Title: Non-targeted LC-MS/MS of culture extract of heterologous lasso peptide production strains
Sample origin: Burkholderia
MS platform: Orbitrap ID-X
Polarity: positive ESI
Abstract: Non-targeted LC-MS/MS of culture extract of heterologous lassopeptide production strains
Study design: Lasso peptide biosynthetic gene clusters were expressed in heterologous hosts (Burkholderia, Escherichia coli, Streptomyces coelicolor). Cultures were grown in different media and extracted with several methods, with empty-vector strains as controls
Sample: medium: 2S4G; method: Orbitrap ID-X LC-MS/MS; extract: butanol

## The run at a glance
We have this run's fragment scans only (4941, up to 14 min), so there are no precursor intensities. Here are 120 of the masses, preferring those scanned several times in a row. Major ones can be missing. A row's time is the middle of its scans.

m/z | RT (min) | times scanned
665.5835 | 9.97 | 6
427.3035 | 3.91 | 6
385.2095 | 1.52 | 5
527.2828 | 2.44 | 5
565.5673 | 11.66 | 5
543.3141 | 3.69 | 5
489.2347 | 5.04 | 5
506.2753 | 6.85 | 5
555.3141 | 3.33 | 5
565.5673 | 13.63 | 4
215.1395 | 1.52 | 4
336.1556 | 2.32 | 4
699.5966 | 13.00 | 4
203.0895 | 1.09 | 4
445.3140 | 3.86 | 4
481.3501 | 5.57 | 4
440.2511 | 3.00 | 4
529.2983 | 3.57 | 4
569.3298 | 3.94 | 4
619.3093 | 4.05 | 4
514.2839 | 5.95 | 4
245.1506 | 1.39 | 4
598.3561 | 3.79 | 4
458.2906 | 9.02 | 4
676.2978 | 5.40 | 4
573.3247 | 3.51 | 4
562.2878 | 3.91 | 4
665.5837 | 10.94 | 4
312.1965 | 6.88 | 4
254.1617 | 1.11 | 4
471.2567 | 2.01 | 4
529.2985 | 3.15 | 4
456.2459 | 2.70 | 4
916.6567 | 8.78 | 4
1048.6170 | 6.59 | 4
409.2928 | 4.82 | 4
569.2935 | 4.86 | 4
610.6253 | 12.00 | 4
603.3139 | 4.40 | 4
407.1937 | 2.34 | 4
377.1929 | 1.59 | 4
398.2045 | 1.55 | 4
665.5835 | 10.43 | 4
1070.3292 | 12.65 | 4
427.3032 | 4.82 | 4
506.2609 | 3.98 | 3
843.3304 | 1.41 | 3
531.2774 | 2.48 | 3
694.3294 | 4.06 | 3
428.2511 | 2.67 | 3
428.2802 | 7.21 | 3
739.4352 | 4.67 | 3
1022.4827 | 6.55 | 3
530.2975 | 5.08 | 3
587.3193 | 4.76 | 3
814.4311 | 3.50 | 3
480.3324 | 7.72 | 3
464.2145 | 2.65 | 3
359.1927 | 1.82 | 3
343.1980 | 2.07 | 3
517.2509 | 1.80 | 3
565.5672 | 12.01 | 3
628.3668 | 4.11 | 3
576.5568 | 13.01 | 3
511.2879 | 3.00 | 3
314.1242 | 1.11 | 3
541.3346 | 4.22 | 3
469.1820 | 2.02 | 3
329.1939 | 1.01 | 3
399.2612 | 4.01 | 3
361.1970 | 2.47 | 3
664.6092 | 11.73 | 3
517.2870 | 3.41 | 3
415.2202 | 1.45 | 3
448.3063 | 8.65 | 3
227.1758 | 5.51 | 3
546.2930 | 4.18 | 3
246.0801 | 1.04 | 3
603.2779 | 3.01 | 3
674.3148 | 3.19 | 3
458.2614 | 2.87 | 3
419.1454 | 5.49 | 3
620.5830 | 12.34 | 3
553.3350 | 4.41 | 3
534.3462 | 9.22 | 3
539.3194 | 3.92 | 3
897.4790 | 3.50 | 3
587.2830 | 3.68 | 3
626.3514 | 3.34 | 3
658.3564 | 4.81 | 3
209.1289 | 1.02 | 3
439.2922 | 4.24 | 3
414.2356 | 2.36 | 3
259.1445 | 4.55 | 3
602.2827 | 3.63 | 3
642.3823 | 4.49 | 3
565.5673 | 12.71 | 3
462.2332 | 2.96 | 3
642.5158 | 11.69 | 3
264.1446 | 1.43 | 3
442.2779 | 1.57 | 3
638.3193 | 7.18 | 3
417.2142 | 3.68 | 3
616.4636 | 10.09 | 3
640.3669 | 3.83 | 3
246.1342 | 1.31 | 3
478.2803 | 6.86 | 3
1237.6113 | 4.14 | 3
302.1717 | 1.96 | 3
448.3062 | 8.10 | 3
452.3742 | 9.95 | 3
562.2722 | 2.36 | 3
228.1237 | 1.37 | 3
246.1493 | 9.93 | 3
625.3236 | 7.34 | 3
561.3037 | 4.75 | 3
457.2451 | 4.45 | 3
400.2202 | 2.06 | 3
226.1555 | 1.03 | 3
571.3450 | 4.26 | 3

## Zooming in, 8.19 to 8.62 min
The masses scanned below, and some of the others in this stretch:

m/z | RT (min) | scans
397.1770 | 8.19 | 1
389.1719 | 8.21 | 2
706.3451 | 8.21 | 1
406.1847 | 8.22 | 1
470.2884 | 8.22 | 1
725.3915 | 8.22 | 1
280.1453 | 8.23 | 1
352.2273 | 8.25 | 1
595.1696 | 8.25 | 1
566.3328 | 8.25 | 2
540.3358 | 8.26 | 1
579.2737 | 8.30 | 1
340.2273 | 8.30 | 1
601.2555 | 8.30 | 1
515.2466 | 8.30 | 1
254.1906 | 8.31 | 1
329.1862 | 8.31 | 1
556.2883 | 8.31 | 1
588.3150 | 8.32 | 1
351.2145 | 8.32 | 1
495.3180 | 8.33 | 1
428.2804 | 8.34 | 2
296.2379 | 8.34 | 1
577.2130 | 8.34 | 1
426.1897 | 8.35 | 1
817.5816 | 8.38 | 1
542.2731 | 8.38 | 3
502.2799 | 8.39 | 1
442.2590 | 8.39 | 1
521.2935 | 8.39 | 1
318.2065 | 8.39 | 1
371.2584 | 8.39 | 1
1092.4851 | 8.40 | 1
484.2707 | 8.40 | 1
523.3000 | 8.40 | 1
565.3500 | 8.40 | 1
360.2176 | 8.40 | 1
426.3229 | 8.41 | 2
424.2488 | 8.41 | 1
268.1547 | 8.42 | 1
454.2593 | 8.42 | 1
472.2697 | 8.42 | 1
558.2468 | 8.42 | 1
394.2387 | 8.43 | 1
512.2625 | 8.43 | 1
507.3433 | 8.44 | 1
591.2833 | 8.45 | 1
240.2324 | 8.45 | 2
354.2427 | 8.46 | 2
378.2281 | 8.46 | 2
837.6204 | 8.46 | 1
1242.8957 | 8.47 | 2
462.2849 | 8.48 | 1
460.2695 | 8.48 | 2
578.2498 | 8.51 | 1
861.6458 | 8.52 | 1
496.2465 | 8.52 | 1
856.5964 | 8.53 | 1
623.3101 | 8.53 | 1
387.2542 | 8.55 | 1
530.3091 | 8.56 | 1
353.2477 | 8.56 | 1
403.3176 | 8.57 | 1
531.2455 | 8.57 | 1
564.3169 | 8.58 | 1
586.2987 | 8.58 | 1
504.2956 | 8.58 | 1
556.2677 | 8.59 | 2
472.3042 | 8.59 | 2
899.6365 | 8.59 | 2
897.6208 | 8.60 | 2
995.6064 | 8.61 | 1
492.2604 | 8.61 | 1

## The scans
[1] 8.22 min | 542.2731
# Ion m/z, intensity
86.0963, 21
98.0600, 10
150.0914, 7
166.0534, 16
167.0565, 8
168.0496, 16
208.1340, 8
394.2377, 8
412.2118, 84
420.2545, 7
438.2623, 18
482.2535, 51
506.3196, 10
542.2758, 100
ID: Best ion formula, uncertain: C28H41NNaO8+. Estimated probability 0.61.
Fragment ions: 86.0963 = C5H12N+ | 98.0600 = C5H8NO+ | 150.0914 = C9H12NO+ | 168.0496 = C4H10NO6+ | 208.1340 = C12H18NO2+ | 394.2377 = C25H32NO3+ | 412.2118 = C24H30NO5+ | 420.2545 = C27H34NO3+ | 438.2623 = C25H37NNaO4+ (loss of C3H4O4) | 542.2758 = precursor

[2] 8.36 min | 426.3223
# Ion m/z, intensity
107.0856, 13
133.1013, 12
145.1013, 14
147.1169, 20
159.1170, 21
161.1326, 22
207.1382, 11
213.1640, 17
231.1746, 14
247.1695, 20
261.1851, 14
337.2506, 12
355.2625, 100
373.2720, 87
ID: [M+NH4]+ of C24H40O5, probably Muricholic acid, CC(CCC(=O)O)C1CCC2C3C(O)C(O)C4CC(O)CCC4(C)C3CCC12C. Estimated probability 0.71.
Chance of each structure for C24H40O5 [M+NH4]+: Muricholic acid, CC(CCC(=O)O)C1CCC2C3C(O)C(O)C4CC(O)CCC4(C)C3CCC12C: 0.71 | CC(CCC(=O)O)C1CCC2C3C(O)CC4CC(O)CCC4(C)C3C(O)CC12C: 0.05 | not listed: 0.24
Fragment ions: 107.0856 = C8H11+ | 133.1013 = C10H13+ | 145.1013 = C11H13+ | 147.1169 = C11H15+ | 159.1170 = C12H15+ | 161.1326 = C12H17+ | 207.1382 = C13H19O2+ | 213.1640 = C16H21+ | 231.1746 = C16H23O+ | 355.2625 = C24H35O2+

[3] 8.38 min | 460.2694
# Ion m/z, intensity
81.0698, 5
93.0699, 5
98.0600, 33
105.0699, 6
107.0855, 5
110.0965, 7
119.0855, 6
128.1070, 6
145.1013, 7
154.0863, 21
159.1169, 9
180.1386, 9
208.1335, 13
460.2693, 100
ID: Composition C26H38NO6+; not identified further. Estimated probability 1.00.
Fragment ions: 81.0698 = C6H9+ | 93.0699 = C7H9+ | 98.0600 = C5H8NO+ | 105.0699 = C8H9+ | 107.0855 = C8H11+ | 110.0965 = C7H12N+ | 119.0855 = C9H11+ | 128.1070 = C7H14NO+ | 145.1013 = C11H13+ | 154.0863 = C8H12NO2+ | 159.1169 = C12H15+ | 180.1386 = C11H18NO+ | 208.1335 = C12H18NO2+ | 460.2693 = precursor

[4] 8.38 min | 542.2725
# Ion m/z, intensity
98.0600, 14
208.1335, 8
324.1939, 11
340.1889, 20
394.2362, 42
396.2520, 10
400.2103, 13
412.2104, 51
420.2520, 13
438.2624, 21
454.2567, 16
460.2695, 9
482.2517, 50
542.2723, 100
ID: [M+Na]+ of C28H41NO8; a weak lead is Thailanstatin D, CC(=O)OC(C)C=CC(=O)NC1CC(C)C(CC=C(C)C=CC2CC3(CO3)CC(CC(=O)O)O2)OC1C or something close to it. Estimated probability 0.51.
Chance of each structure for C28H41NO8 [M+Na]+: Thailanstatin D, CC(=O)OC(C)C=CC(=O)NC1CC(C)C(CC=C(C)C=CC2CC3(CO3)CC(CC(=O)O)O2)OC1C: 0.28 | Spliceostatin D, C=C1CC(CC(=O)O)OC(C=CC(C)=CCC2OC(C)C(NC(=O)C=CC(C)OC(C)=O)CC2C)C1O: 0.07 | C=C1OC12CC(C)(O)OC(C=CC(C)=CCC1OC(C)C(NC(=O)C=CC(C)OC(C)=O)CC1C)C2O: 0.05 | not listed: 0.60
Fragment ions: 98.0600 = C5H8NO+ | 208.1335 = C12H18NO2+ | 324.1939 = C19H27NNaO2+ | 340.1889 = C19H27NNaO3+ | 394.2362 = C23H33NNaO3+ (loss of C5H8O5) | 396.2520 = C23H35NNaO3+ (loss of C5H6O5) | 400.2103 = C21H31NNaO5+ (loss of C7H10O3) | 412.2104 = C22H31NNaO5+ (loss of C6H10O3) | 420.2520 = C25H35NNaO3+ (loss of C3H6O5) | 438.2624 = C25H37NNaO4+ (loss of C3H4O4) | 454.2567 = C25H37NNaO5+ (loss of C3H4O3) | 460.2695 = C26H38NO6+ (loss of C2H3NaO2) | 482.2517 = C26H37NNaO6+ (loss of C2H4O2) | 542.2723 = precursor

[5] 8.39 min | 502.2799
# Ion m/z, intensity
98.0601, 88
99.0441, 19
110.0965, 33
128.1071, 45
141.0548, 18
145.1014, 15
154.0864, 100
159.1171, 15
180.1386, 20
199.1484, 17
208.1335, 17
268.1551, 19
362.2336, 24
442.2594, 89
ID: Ion C28H40NO7+, likely [M+H-H2O]+ of C28H41NO8; structure open. Estimated probability 0.78.
Chance of each structure for C28H41NO8 [M+H-H2O]+: Thailanstatin D, CC(=O)OC(C)C=CC(=O)NC1CC(C)C(CC=C(C)C=CC2CC3(CO3)CC(CC(=O)O)O2)OC1C: 0.19 | CC(=O)OC(C)C=CC(=O)NC1CC(C)C(CC=C(C)C=CC2OC(CC=O)CC3(CO3)C2O)OC1C: 0.07 | Spliceostatin D, C=C1CC(CC(=O)O)OC(C=CC(C)=CCC2OC(C)C(NC(=O)C=CC(C)OC(C)=O)CC2C)C1O: 0.06 | not listed: 0.68
Fragment ions: 98.0601 = C5H8NO+ | 99.0441 = C5H7O2+ | 110.0965 = C7H12N+ | 128.1071 = C7H14NO+ | 141.0548 = C7H9O3+ | 145.1014 = C11H13+ | 154.0864 = C8H12NO2+ | 159.1171 = C12H15+ | 180.1386 = C11H18NO+ | 199.1484 = C15H19+ | 208.1335 = C12H18NO2+ | 268.1551 = C14H22NO4+ | 362.2336 = C21H32NO4+ (loss of C7H8O3) | 442.2594 = C26H36NO5+ (loss of C2H4O2)

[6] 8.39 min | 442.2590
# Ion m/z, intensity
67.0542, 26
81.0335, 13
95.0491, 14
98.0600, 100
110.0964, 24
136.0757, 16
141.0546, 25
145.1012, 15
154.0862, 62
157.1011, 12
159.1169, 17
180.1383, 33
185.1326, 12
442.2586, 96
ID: Composition C26H36NO5+; not identified further. Estimated probability 0.98.
Fragment ions: 67.0542 = C5H7+ | 81.0335 = C5H5O+ | 95.0491 = C6H7O+ | 98.0600 = C5H8NO+ | 110.0964 = C7H12N+ | 136.0757 = C8H10NO+ | 141.0546 = C7H9O3+ | 145.1012 = C11H13+ | 154.0862 = C8H12NO2+ | 157.1011 = C12H13+ | 159.1169 = C12H15+ | 180.1383 = C11H18NO+ | 185.1326 = C14H17+ | 442.2586 = precursor

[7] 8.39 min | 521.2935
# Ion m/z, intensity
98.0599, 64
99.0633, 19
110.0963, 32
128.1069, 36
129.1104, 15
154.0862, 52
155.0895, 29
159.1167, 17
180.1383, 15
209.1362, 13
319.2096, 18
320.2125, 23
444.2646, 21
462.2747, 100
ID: Ion C28H42NO8+, likely [M+H]+ of C28H41NO8; structure open. The selected precursor is its M+1 isotope peak. Estimated probability 0.79.

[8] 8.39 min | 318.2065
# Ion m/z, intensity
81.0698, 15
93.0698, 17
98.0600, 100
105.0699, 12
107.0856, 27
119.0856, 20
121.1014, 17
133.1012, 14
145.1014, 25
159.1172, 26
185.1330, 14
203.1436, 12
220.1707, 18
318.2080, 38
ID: Composition C19H28NO3+; not identified further. Estimated probability 0.99.
Fragment ions: 81.0698 = C6H9+ | 93.0698 = C7H9+ | 98.0600 = C5H8NO+ | 105.0699 = C8H9+ | 107.0856 = C8H11+ | 119.0856 = C9H11+ (loss of C10H17NO3) | 121.1014 = C9H13+ (loss of C10H15NO3) | 133.1012 = C10H13+ (loss of C9H15NO3) | 145.1014 = C11H13+ (loss of C8H15NO3) | 159.1172 = C12H15+ (loss of C7H13NO3) | 185.1330 = C14H17+ (loss of C5H11NO3) | 203.1436 = C14H19O+ (loss of C5H9NO2) | 220.1707 = C14H22NO+ (loss of C5H6O2) | 318.2080 = precursor

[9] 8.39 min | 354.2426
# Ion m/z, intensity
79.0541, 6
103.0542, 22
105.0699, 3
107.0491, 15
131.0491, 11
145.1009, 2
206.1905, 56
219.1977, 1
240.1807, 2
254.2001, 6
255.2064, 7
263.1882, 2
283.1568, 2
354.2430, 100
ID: Composition C23H32NO2+; not identified further. Estimated probability 0.99.
Fragment ions: 79.0541 = C6H7+ | 103.0542 = C8H7+ | 105.0699 = C8H9+ | 107.0491 = C7H7O+ | 131.0491 = C9H7O+ | 206.1905 = C14H24N+ (loss of C9H8O2) | 354.2430 = precursor

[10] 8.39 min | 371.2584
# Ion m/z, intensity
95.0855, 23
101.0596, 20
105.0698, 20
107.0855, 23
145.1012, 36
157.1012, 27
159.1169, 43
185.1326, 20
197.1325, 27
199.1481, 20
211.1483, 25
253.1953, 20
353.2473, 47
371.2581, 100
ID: Composition C24H35O3+; not identified further. Estimated probability 1.00. Class: Steroids and steroid derivatives.
Fragment ions: 95.0855 = C7H11+ | 101.0596 = C5H9O2+ | 105.0698 = C8H9+ | 107.0855 = C8H11+ | 145.1012 = C11H13+ | 157.1012 = C12H13+ | 159.1169 = C12H15+ | 185.1326 = C14H17+ (loss of C10H18O3) | 197.1325 = C15H17+ (loss of C9H18O3) | 199.1481 = C15H19+ (loss of C9H16O3) | 211.1483 = C16H19+ (loss of C8H16O3) | 253.1953 = C19H25+ (loss of C5H10O3) | 353.2473 = C24H33O2+ (loss of H2O) | 371.2581 = precursor

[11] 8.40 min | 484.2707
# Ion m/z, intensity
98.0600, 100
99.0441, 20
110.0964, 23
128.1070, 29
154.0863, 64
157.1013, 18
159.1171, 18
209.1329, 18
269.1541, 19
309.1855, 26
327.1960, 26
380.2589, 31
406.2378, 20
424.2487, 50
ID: [M+H-2H2O]+ of C28H41NO8; a weak lead is Thailanstatin D, CC(=O)OC(C)C=CC(=O)NC1CC(C)C(CC=C(C)C=CC2CC3(CO3)CC(CC(=O)O)O2)OC1C or something close to it. Estimated probability 0.50.
Fragment ions: 98.0600 = C5H8NO+ | 99.0441 = C5H7O2+ | 110.0964 = C7H12N+ | 128.1070 = C7H14NO+ | 154.0863 = C8H12NO2+ | 157.1013 = C12H13+ | 159.1171 = C12H15+ | 209.1329 = C16H17+ | 269.1541 = C18H21O2+ | 309.1855 = C21H25O2+ (loss of C7H13NO4) | 327.1960 = C21H27O3+ (loss of C7H11NO3) | 380.2589 = C25H34NO2+ (loss of C3H4O4) | 406.2378 = C26H32NO3+ (loss of C2H6O3) | 424.2487 = C26H34NO4+ (loss of C2H4O2)

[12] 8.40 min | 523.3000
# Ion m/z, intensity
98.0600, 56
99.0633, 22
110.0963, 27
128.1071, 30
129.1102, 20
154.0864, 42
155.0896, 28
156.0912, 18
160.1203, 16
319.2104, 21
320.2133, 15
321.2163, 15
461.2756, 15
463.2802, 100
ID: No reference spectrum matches. Ranked ion formulas (unconfirmed): C25H44N2NaO8+, score 0.12. Small ions: 154.0864 C8H12NO2+, 128.1071 C7H14NO+, 110.0963 C7H12N+, 98.0600 C5H8NO+.

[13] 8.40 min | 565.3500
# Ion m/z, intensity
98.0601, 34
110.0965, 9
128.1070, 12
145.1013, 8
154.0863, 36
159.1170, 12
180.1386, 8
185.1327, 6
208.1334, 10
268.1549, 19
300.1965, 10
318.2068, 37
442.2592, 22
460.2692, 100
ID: Ion C30H49N2O8+, likely [M+NH4]+ of C30H45NO8; structure open. Estimated probability 0.79.
Chance of each structure for C30H45NO8 [M+NH4]+: CC(C=CC1CC2(CO2)CC(CC(=O)O)O1)=CCC1OC(C)C(NC(=O)C=CC(C)OC(=O)C(C)C)CC1C (in silico): 0.09 | COC(=O)CC1CC2(CO2)C(C)C(C=CC(C)=CCC2OC(C)C(NC(=O)C=CC(C)OC(C)=O)CC2C)O1: 0.06 | CCC(=O)CC1CC2(CO2)C(O)C(C=CC(C)=CCC2OC(C)C(NC(=O)C=CC(C)OC(C)=O)CC2C)O1: 0.06 | not listed: 0.79
Fragment ions: 98.0601 = C5H8NO+ | 110.0965 = C7H12N+ | 128.1070 = C7H14NO+ | 145.1013 = C11H13+ | 154.0863 = C8H12NO2+ | 159.1170 = C12H15+ | 180.1386 = C11H18NO+ | 185.1327 = C14H17+ | 208.1334 = C12H18NO2+ | 268.1549 = C14H22NO4+ | 300.1965 = C19H26NO2+ | 318.2068 = C19H28NO3+ | 460.2692 = C26H38NO6+ (loss of C4H11NO2)

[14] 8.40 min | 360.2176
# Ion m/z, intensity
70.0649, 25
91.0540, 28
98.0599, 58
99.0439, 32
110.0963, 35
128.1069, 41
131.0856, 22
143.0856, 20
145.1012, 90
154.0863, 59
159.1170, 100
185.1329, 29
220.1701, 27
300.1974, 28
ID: The ion is best explained as C21H30NO4+.
Fragment ions: 91.0540 = C7H7+ | 99.0439 = C5H7O2+ | 131.0856 = C10H11+ | 143.0856 = C11H11+ | 145.1012 = C11H13+ | 154.0863 = C8H12NO2+ | 159.1170 = C12H15+ | 185.1329 = C14H17+ (loss of C7H13NO4) | 220.1701 = C14H22NO+ (loss of C7H8O3)

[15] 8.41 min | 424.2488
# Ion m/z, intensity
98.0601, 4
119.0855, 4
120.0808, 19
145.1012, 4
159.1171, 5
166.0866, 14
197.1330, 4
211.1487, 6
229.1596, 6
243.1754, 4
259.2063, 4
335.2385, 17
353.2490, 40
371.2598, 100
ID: Composition C26H34NO4+; not identified further. A better scan would help confirm this. Much of the strong signal is not assigned to this ion.

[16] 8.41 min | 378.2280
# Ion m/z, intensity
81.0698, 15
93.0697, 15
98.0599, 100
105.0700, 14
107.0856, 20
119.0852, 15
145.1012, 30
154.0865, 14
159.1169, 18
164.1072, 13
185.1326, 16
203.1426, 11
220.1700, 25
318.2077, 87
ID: Composition C21H32NO5+; not identified further. Estimated probability 0.99.
Fragment ions: 81.0698 = C6H9+ | 93.0697 = C7H9+ | 98.0599 = C5H8NO+ | 105.0700 = C8H9+ | 107.0856 = C8H11+ | 119.0852 = C9H11+ | 145.1012 = C11H13+ | 154.0865 = C8H12NO2+ | 159.1169 = C12H15+ | 164.1072 = C10H14NO+ | 185.1326 = C14H17+ (loss of C7H15NO5) | 203.1426 = C14H19O+ (loss of C7H13NO4) | 220.1700 = C14H22NO+ (loss of C7H10O4) | 318.2077 = C19H28NO3+ (loss of C2H4O2)

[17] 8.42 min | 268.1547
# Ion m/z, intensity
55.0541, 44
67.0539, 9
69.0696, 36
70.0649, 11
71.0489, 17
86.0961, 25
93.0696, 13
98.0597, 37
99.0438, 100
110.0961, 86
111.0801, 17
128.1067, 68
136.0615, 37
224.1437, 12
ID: Composition C14H22NO4+; not identified further. May be an in-source fragment. Estimated probability 0.98.
Fragment ions: 55.0541 = C4H7+ | 67.0539 = C5H7+ | 69.0696 = C5H9+ (loss of C9H13NO4) | 70.0649 = C4H8N+ (loss of C10H14O4) | 71.0489 = C4H7O+ (loss of C10H15NO3) | 86.0961 = C5H12N+ (loss of C9H10O4) | 93.0696 = C7H9+ (loss of C7H13NO4) | 98.0597 = C5H8NO+ (loss of C9H14O3) | 99.0438 = C5H7O2+ (loss of C9H15NO2) | 110.0961 = C7H12N+ (loss of C7H10O4) | 111.0801 = C7H11O+ (loss of C7H11NO3) | 128.1067 = C7H14NO+ (loss of C7H8O3) | 136.0615 = C4H10NO4+ (loss of C10H12)

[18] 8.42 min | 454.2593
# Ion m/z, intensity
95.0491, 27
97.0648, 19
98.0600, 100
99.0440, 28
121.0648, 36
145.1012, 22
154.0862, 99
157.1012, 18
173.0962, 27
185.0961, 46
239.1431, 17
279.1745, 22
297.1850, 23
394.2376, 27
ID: Ion C27H36NO5+, likely [M+H-2H2O]+ of C27H39NO7; structure open. Estimated probability 0.75.
Chance of each structure for C27H39NO7 [M+H-2H2O]+: C=C1CC2(CO2)C(O)C(C=CC(C)=CCC2OC(C)C(NC(=O)C=CC(C)OC(C)=O)CC2C)O1: 0.32 | not listed: 0.68
Fragment ions: 95.0491 = C6H7O+ | 97.0648 = C6H9O+ | 98.0600 = C5H8NO+ | 99.0440 = C5H7O2+ | 121.0648 = C8H9O+ | 145.1012 = C11H13+ | 154.0862 = C8H12NO2+ | 157.1012 = C12H13+ | 173.0962 = C12H13O+ | 185.0961 = C13H13O+ | 239.1431 = C17H19O+ | 279.1745 = C20H23O+ (loss of C7H13NO4) | 297.1850 = C20H25O2+ (loss of C7H11NO3) | 394.2376 = C25H32NO3+ (loss of C2H4O2)

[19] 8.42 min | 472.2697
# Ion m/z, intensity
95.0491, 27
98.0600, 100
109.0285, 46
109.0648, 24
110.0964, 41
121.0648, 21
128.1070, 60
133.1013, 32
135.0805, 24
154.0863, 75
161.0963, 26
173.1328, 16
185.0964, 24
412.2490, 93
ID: Elutes with scan 18, and together they fit one molecule, C27H39NO7, as [M+H-2H2O]+ there and [M+H-H2O]+ here. That would make the ion C27H38NO6+.
Fragment ions: 95.0491 = C6H7O+ | 98.0600 = C5H8NO+ | 109.0285 = C6H5O2+ | 109.0648 = C7H9O+ | 110.0964 = C7H12N+ | 121.0648 = C8H9O+ | 128.1070 = C7H14NO+ | 133.1013 = C10H13+ | 135.0805 = C9H11O+ | 154.0863 = C8H12NO2+ | 161.0963 = C11H13O+ | 173.1328 = C13H17+ | 185.0964 = C13H13O+ | 412.2490 = C25H34NO4+ (loss of C2H4O2)

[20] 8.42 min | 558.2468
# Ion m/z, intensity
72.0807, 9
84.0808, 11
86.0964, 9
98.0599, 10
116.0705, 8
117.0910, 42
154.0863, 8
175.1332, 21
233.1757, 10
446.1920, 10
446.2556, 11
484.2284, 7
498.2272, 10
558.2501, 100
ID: Elutes with scan 4, and together they fit one molecule, C28H41NO8, as [M+Na]+ there and [M+K]+ here. From this scan alone: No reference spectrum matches. No confident formula. Small ions: 154.0863 C8H12NO2+, 117.0910 C6H13O2+, 116.0705 C5H10NO2+, 98.0599 C5H8NO+, 86.0964 C5H12N+, 84.0808 C5H10N+, 72.0807 C4H10N+. Often a marker: 86.0964 (leucine or isoleucine immonium), 84.0808 (lysine or pipecolate immonium); isomers are possible.

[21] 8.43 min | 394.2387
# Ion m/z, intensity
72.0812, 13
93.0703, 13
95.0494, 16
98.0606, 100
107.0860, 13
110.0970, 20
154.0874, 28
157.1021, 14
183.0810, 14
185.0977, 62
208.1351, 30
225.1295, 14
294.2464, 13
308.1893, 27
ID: Best ion formula, uncertain: C25H32NO3+. May be an in-source fragment. Estimated probability 0.65.
Fragment ions: 72.0812 = C4H10N+ | 93.0703 = C7H9+ | 95.0494 = C6H7O+ | 98.0606 = C5H8NO+ | 107.0860 = C8H11+ | 110.0970 = C7H12N+ | 157.1021 = C12H13+ | 183.0810 = C13H11O+

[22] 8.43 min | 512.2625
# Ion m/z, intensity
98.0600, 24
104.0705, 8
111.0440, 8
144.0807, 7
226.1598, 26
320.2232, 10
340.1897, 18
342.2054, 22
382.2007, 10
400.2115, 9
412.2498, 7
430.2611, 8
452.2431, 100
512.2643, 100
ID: [M+Na]+ of C27H39NO7; a weak lead is C=C1CC2(CO2)C(O)C(C=CC(C)=CCC2OC(C)C(NC(=O)C=CC(C)OC(C)=O)CC2C)O1 or something close to it. Estimated probability 0.50.
Chance of each structure for C27H39NO7 [M+Na]+: C=C1CC2(CO2)C(O)C(C=CC(C)=CCC2OC(C)C(NC(=O)C=CC(C)OC(C)=O)CC2C)O1: 0.38 | CC(=O)OC(C)C=CC(=O)NC1CCC(CC=C(C)C=CC2OC3(CC3)CC3(CO3)C2O)OC1C: 0.08 | not listed: 0.54
Fragment ions: 98.0600 = C5H8NO+ | 104.0705 = C4H10NO2+ | 111.0440 = C6H7O2+ | 144.0807 = C10H10N+ | 226.1598 = C16H20N+ | 320.2232 = C19H30NO3+ (loss of C8H9NaO4) | 382.2007 = C23H28NO4+ | 400.2115 = C23H30NO5+ (loss of C4H9NaO2) | 412.2498 = C25H34NO4+ (loss of C2H5NaO3) | 452.2431 = C27H34NO5+ | 512.2643 = precursor

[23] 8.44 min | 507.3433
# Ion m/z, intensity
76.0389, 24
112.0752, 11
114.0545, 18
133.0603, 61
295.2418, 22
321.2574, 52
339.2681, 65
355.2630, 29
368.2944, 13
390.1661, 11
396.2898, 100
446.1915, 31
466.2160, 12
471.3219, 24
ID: Ion C28H47N2O6+, likely [M+H]+ of C28H46N2O6; structure open. Estimated probability 0.95. Class: Steroids and steroid derivatives.
Fragment ions: 76.0389 = C2H6NO2+ | 112.0752 = C6H10NO+ | 114.0545 = C5H8NO2+ | 133.0603 = C4H9N2O3+ | 295.2418 = C22H31+ | 339.2681 = C24H35O+ (loss of C4H12N2O5) | 355.2630 = C24H35O2+ (loss of C4H12N2O4) | 368.2944 = C25H38NO+ (loss of C3H9NO5) | 396.2898 = C26H38NO2+ | 471.3219 = C28H43N2O4+ (loss of 2 H2O)

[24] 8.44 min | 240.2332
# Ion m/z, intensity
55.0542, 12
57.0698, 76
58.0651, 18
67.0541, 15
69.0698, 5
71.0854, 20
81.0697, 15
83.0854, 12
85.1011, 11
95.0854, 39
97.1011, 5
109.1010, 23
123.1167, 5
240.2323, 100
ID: Ion C15H30NO+, likely [M+H]+ of C15H29NO; structure open. Estimated probability 0.72.
Fragment ions: 55.0542 = C4H7+ (loss of C11H23NO) | 57.0698 = C4H9+ (loss of C11H21NO) | 58.0651 = C3H8N+ (loss of C12H22O) | 67.0541 = C5H7+ (loss of C10H23NO) | 69.0698 = C5H9+ (loss of C10H21NO) | 71.0854 = C5H11+ (loss of C10H19NO) | 81.0697 = C6H9+ (loss of C9H21NO) | 83.0854 = C6H11+ (loss of C9H19NO) | 85.1011 = C6H13+ (loss of C9H17NO) | 95.0854 = C7H11+ (loss of C8H19NO) | 97.1011 = C7H13+ (loss of C8H17NO) | 109.1010 = C8H13+ (loss of C7H17NO) | 123.1167 = C9H15+ (loss of C6H15NO) | 240.2323 = precursor

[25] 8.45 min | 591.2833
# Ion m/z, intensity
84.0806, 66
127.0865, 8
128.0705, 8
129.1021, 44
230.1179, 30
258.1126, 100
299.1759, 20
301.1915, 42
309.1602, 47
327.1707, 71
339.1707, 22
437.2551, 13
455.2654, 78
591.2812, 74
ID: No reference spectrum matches. No confident formula. Small ions: 129.1021 C6H13N2O+, 128.0705 C6H10NO2+, 127.0865 C6H11N2O+, 84.0806 C5H10N+. Often a marker: 84.0806 (lysine or pipecolate immonium); isomers are possible.

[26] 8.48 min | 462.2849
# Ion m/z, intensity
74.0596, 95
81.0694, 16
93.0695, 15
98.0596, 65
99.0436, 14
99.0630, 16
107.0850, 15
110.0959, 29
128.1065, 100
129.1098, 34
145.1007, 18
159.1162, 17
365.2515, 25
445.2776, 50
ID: Ion C26H40NO6+, likely [M+H]+ of C26H39NO6; structure open. Estimated probability 0.74.
Chance of each structure for C26H39NO6 [M+H]+: CC(=O)OC(C)C=CC(=O)NC1CC(C)C(CC=C(C)C=CC2CC3(CCO2)CO3)OC1C: 0.08 | CC(C=CC1CC2(CO2)CC(CC=O)O1)=CCC1OC(C)C(NC(=O)C=CC(C)O)CC1C: 0.05 | not listed: 0.87
Fragment ions: 74.0596 = C3H8NO+ | 81.0694 = C6H9+ | 93.0695 = C7H9+ | 98.0596 = C5H8NO+ | 99.0436 = C5H7O2+ | 107.0850 = C8H11+ | 110.0959 = C7H12N+ | 128.1065 = C7H14NO+ | 145.1007 = C11H13+ | 159.1162 = C12H15+

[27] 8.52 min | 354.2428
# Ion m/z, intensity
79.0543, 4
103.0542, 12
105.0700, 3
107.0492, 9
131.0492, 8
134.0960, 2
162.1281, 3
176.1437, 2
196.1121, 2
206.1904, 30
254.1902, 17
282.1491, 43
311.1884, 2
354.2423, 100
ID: Composition C23H32NO2+; not identified further. A better scan would help confirm this. Estimated probability 0.91.
Fragment ions: 79.0543 = C6H7+ | 103.0542 = C8H7+ | 105.0700 = C8H9+ | 107.0492 = C7H7O+ | 131.0492 = C9H7O+ | 134.0960 = C9H12N+ | 162.1281 = C11H16N+ (loss of C12H16O2) | 176.1437 = C12H18N+ (loss of C11H14O2) | 196.1121 = C14H14N+ (loss of C9H18O2) | 206.1904 = C14H24N+ (loss of C9H8O2) | 254.1902 = C18H24N+ (loss of C5H8O2) | 282.1491 = C18H20NO2+ (loss of C5H12) | 354.2423 = precursor

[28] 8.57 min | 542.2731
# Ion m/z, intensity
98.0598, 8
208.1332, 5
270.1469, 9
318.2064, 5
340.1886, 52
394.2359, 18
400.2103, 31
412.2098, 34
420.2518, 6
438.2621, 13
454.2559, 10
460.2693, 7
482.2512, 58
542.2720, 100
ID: [M+Na]+ of C28H41NO8; a weak lead is Thailanstatin D, CC(=O)OC(C)C=CC(=O)NC1CC(C)C(CC=C(C)C=CC2CC3(CO3)CC(CC(=O)O)O2)OC1C or something close to it. Estimated probability 0.51.
Chance of each structure for C28H41NO8 [M+Na]+: Thailanstatin D, CC(=O)OC(C)C=CC(=O)NC1CC(C)C(CC=C(C)C=CC2CC3(CO3)CC(CC(=O)O)O2)OC1C: 0.28 | Spliceostatin D, C=C1CC(CC(=O)O)OC(C=CC(C)=CCC2OC(C)C(NC(=O)C=CC(C)OC(C)=O)CC2C)C1O: 0.07 | C=C1OC12CC(C)(O)OC(C=CC(C)=CCC1OC(C)C(NC(=O)C=CC(C)OC(C)=O)CC1C)C2O: 0.05 | not listed: 0.60
Fragment ions: 98.0598 = C5H8NO+ | 208.1332 = C12H18NO2+ | 270.1469 = C15H21NNaO2+ | 318.2064 = C19H28NO3+ | 340.1886 = C19H27NNaO3+ | 394.2359 = C23H33NNaO3+ (loss of C5H8O5) | 400.2103 = C21H31NNaO5+ (loss of C7H10O3) | 412.2098 = C22H31NNaO5+ (loss of C6H10O3) | 420.2518 = C25H35NNaO3+ (loss of C3H6O5) | 438.2621 = C25H37NNaO4+ (loss of C3H4O4) | 454.2559 = C25H37NNaO5+ (loss of C3H4O3) | 460.2693 = C26H38NO6+ (loss of C2H3NaO2) | 482.2512 = C26H37NNaO6+ (loss of C2H4O2) | 542.2720 = precursor

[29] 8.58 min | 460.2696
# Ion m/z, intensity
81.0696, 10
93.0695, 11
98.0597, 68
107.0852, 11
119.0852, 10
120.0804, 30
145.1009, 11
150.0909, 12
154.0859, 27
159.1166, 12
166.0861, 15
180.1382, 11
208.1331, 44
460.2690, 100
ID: Composition C26H38NO6+; not identified further. May be an in-source fragment. Estimated probability 1.00.
Fragment ions: 81.0696 = C6H9+ | 93.0695 = C7H9+ | 98.0597 = C5H8NO+ | 107.0852 = C8H11+ | 119.0852 = C9H11+ | 120.0804 = C8H10N+ | 145.1009 = C11H13+ | 150.0909 = C9H12NO+ | 154.0859 = C8H12NO2+ | 159.1166 = C12H15+ | 166.0861 = C9H12NO2+ | 180.1382 = C11H18NO+ | 208.1331 = C12H18NO2+ | 460.2690 = precursor

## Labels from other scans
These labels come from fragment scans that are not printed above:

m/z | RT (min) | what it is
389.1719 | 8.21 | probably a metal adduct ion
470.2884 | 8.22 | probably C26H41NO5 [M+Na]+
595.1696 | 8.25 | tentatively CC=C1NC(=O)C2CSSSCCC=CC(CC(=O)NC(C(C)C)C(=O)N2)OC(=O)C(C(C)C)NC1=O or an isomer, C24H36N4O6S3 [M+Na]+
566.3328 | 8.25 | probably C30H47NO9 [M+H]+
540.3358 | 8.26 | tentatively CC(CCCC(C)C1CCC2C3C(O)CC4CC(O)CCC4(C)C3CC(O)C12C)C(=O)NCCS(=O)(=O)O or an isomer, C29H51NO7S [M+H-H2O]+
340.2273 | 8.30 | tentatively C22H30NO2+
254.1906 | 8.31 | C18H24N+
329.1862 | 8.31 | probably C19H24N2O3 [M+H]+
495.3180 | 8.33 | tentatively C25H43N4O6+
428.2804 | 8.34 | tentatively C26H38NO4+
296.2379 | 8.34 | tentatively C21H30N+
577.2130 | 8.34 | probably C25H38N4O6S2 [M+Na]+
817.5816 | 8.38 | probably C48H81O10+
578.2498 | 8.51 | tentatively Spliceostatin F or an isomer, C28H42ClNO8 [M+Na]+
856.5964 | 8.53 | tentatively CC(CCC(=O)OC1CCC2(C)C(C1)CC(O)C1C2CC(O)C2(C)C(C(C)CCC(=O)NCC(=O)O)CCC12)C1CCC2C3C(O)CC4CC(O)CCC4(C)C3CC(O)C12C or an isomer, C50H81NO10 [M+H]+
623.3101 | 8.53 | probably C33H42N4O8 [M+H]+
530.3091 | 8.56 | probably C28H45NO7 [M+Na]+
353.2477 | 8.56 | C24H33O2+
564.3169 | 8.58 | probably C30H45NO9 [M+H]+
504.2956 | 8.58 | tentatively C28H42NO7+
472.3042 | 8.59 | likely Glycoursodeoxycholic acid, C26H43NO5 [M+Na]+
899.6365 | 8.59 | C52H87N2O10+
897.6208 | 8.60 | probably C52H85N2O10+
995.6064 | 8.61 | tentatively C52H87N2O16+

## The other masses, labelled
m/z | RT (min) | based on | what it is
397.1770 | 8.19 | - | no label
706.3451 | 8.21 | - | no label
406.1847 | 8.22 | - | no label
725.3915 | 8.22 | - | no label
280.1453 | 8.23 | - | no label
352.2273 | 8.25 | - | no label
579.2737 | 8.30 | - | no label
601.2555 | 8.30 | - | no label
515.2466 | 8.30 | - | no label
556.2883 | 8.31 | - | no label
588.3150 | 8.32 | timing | probably [M+Na]+ of the molecule that gives 566.3328 (C30H47NO9)
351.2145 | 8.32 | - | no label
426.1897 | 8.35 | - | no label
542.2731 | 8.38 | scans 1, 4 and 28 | tentatively Thailanstatin D or an isomer, C28H41NO8 [M+Na]+
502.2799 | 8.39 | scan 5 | probably C28H41NO8 [M+H-H2O]+
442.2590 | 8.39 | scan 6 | C26H36NO5+
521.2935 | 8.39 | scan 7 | perhaps an isotope peak of C28H42NO8+
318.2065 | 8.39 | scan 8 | C19H28NO3+
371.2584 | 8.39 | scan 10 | C24H35O3+
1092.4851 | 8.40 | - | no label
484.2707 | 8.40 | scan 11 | tentatively Thailanstatin D or an isomer, C28H41NO8 [M+H-2H2O]+
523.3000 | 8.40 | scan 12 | no label
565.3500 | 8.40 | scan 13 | probably C30H45NO8 [M+NH4]+
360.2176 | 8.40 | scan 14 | C21H30NO4+
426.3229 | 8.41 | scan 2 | likely Muricholic acid, C24H40O5 [M+NH4]+
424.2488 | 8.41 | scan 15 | probably C26H34NO4+ (the spectrum may be mixed)
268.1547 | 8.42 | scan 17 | C14H22NO4+
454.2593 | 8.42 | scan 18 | probably C27H39NO7 [M+H-2H2O]+
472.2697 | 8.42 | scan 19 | C27H38NO6+
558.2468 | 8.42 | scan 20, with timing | probably [M+K]+ of the molecule that gives 542.2731 (tentatively Thailanstatin D or an isomer)
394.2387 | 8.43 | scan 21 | tentatively C25H32NO3+
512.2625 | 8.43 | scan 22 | tentatively C=C1CC2(CO2)C(O)C(C=CC(C)=CCC2OC(C)C(NC(=O)C=CC(C)OC(C)=O)CC2C)O1 or an isomer, C27H39NO7 [M+Na]+
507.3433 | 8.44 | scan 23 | probably C28H46N2O6 [M+H]+
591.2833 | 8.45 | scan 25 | no label
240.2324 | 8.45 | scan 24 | probably C15H29NO [M+H]+
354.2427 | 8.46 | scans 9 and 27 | C23H32NO2+
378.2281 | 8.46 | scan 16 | C21H32NO5+
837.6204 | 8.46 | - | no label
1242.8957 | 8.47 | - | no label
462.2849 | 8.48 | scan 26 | probably C26H39NO6 [M+H]+
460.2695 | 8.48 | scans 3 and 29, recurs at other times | C26H38NO6+ (perhaps background, or a peak's tail)
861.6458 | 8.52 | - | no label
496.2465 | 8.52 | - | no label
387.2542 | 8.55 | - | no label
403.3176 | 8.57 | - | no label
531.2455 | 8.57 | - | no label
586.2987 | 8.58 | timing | probably [M+Na]+ of the molecule that gives 564.3169 (C30H45NO9)
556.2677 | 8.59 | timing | probably [M+H]+ of the molecule that gives 578.2498 (tentatively Spliceostatin F or an isomer)
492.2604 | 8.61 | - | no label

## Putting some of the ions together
- At 8.25 min, 2 masses probably come from one molecule, C30H47NO9: 566.3328 [M+H]+ and 588.3150 [M+Na]+.
- At 8.38 min, 2 masses probably come from one molecule, tentatively Thailanstatin D or an isomer (C28H41NO8): 542.2731 [M+Na]+ and 558.2468 [M+K]+.
- At 8.51 min, 2 masses probably come from one molecule, tentatively Spliceostatin F or an isomer (C28H42ClNO8): 578.2498 [M+Na]+ and 556.2677 [M+H]+.
- At 8.58 min, 2 masses probably come from one molecule, C30H45NO9: 564.3169 [M+H]+ and 586.2987 [M+Na]+.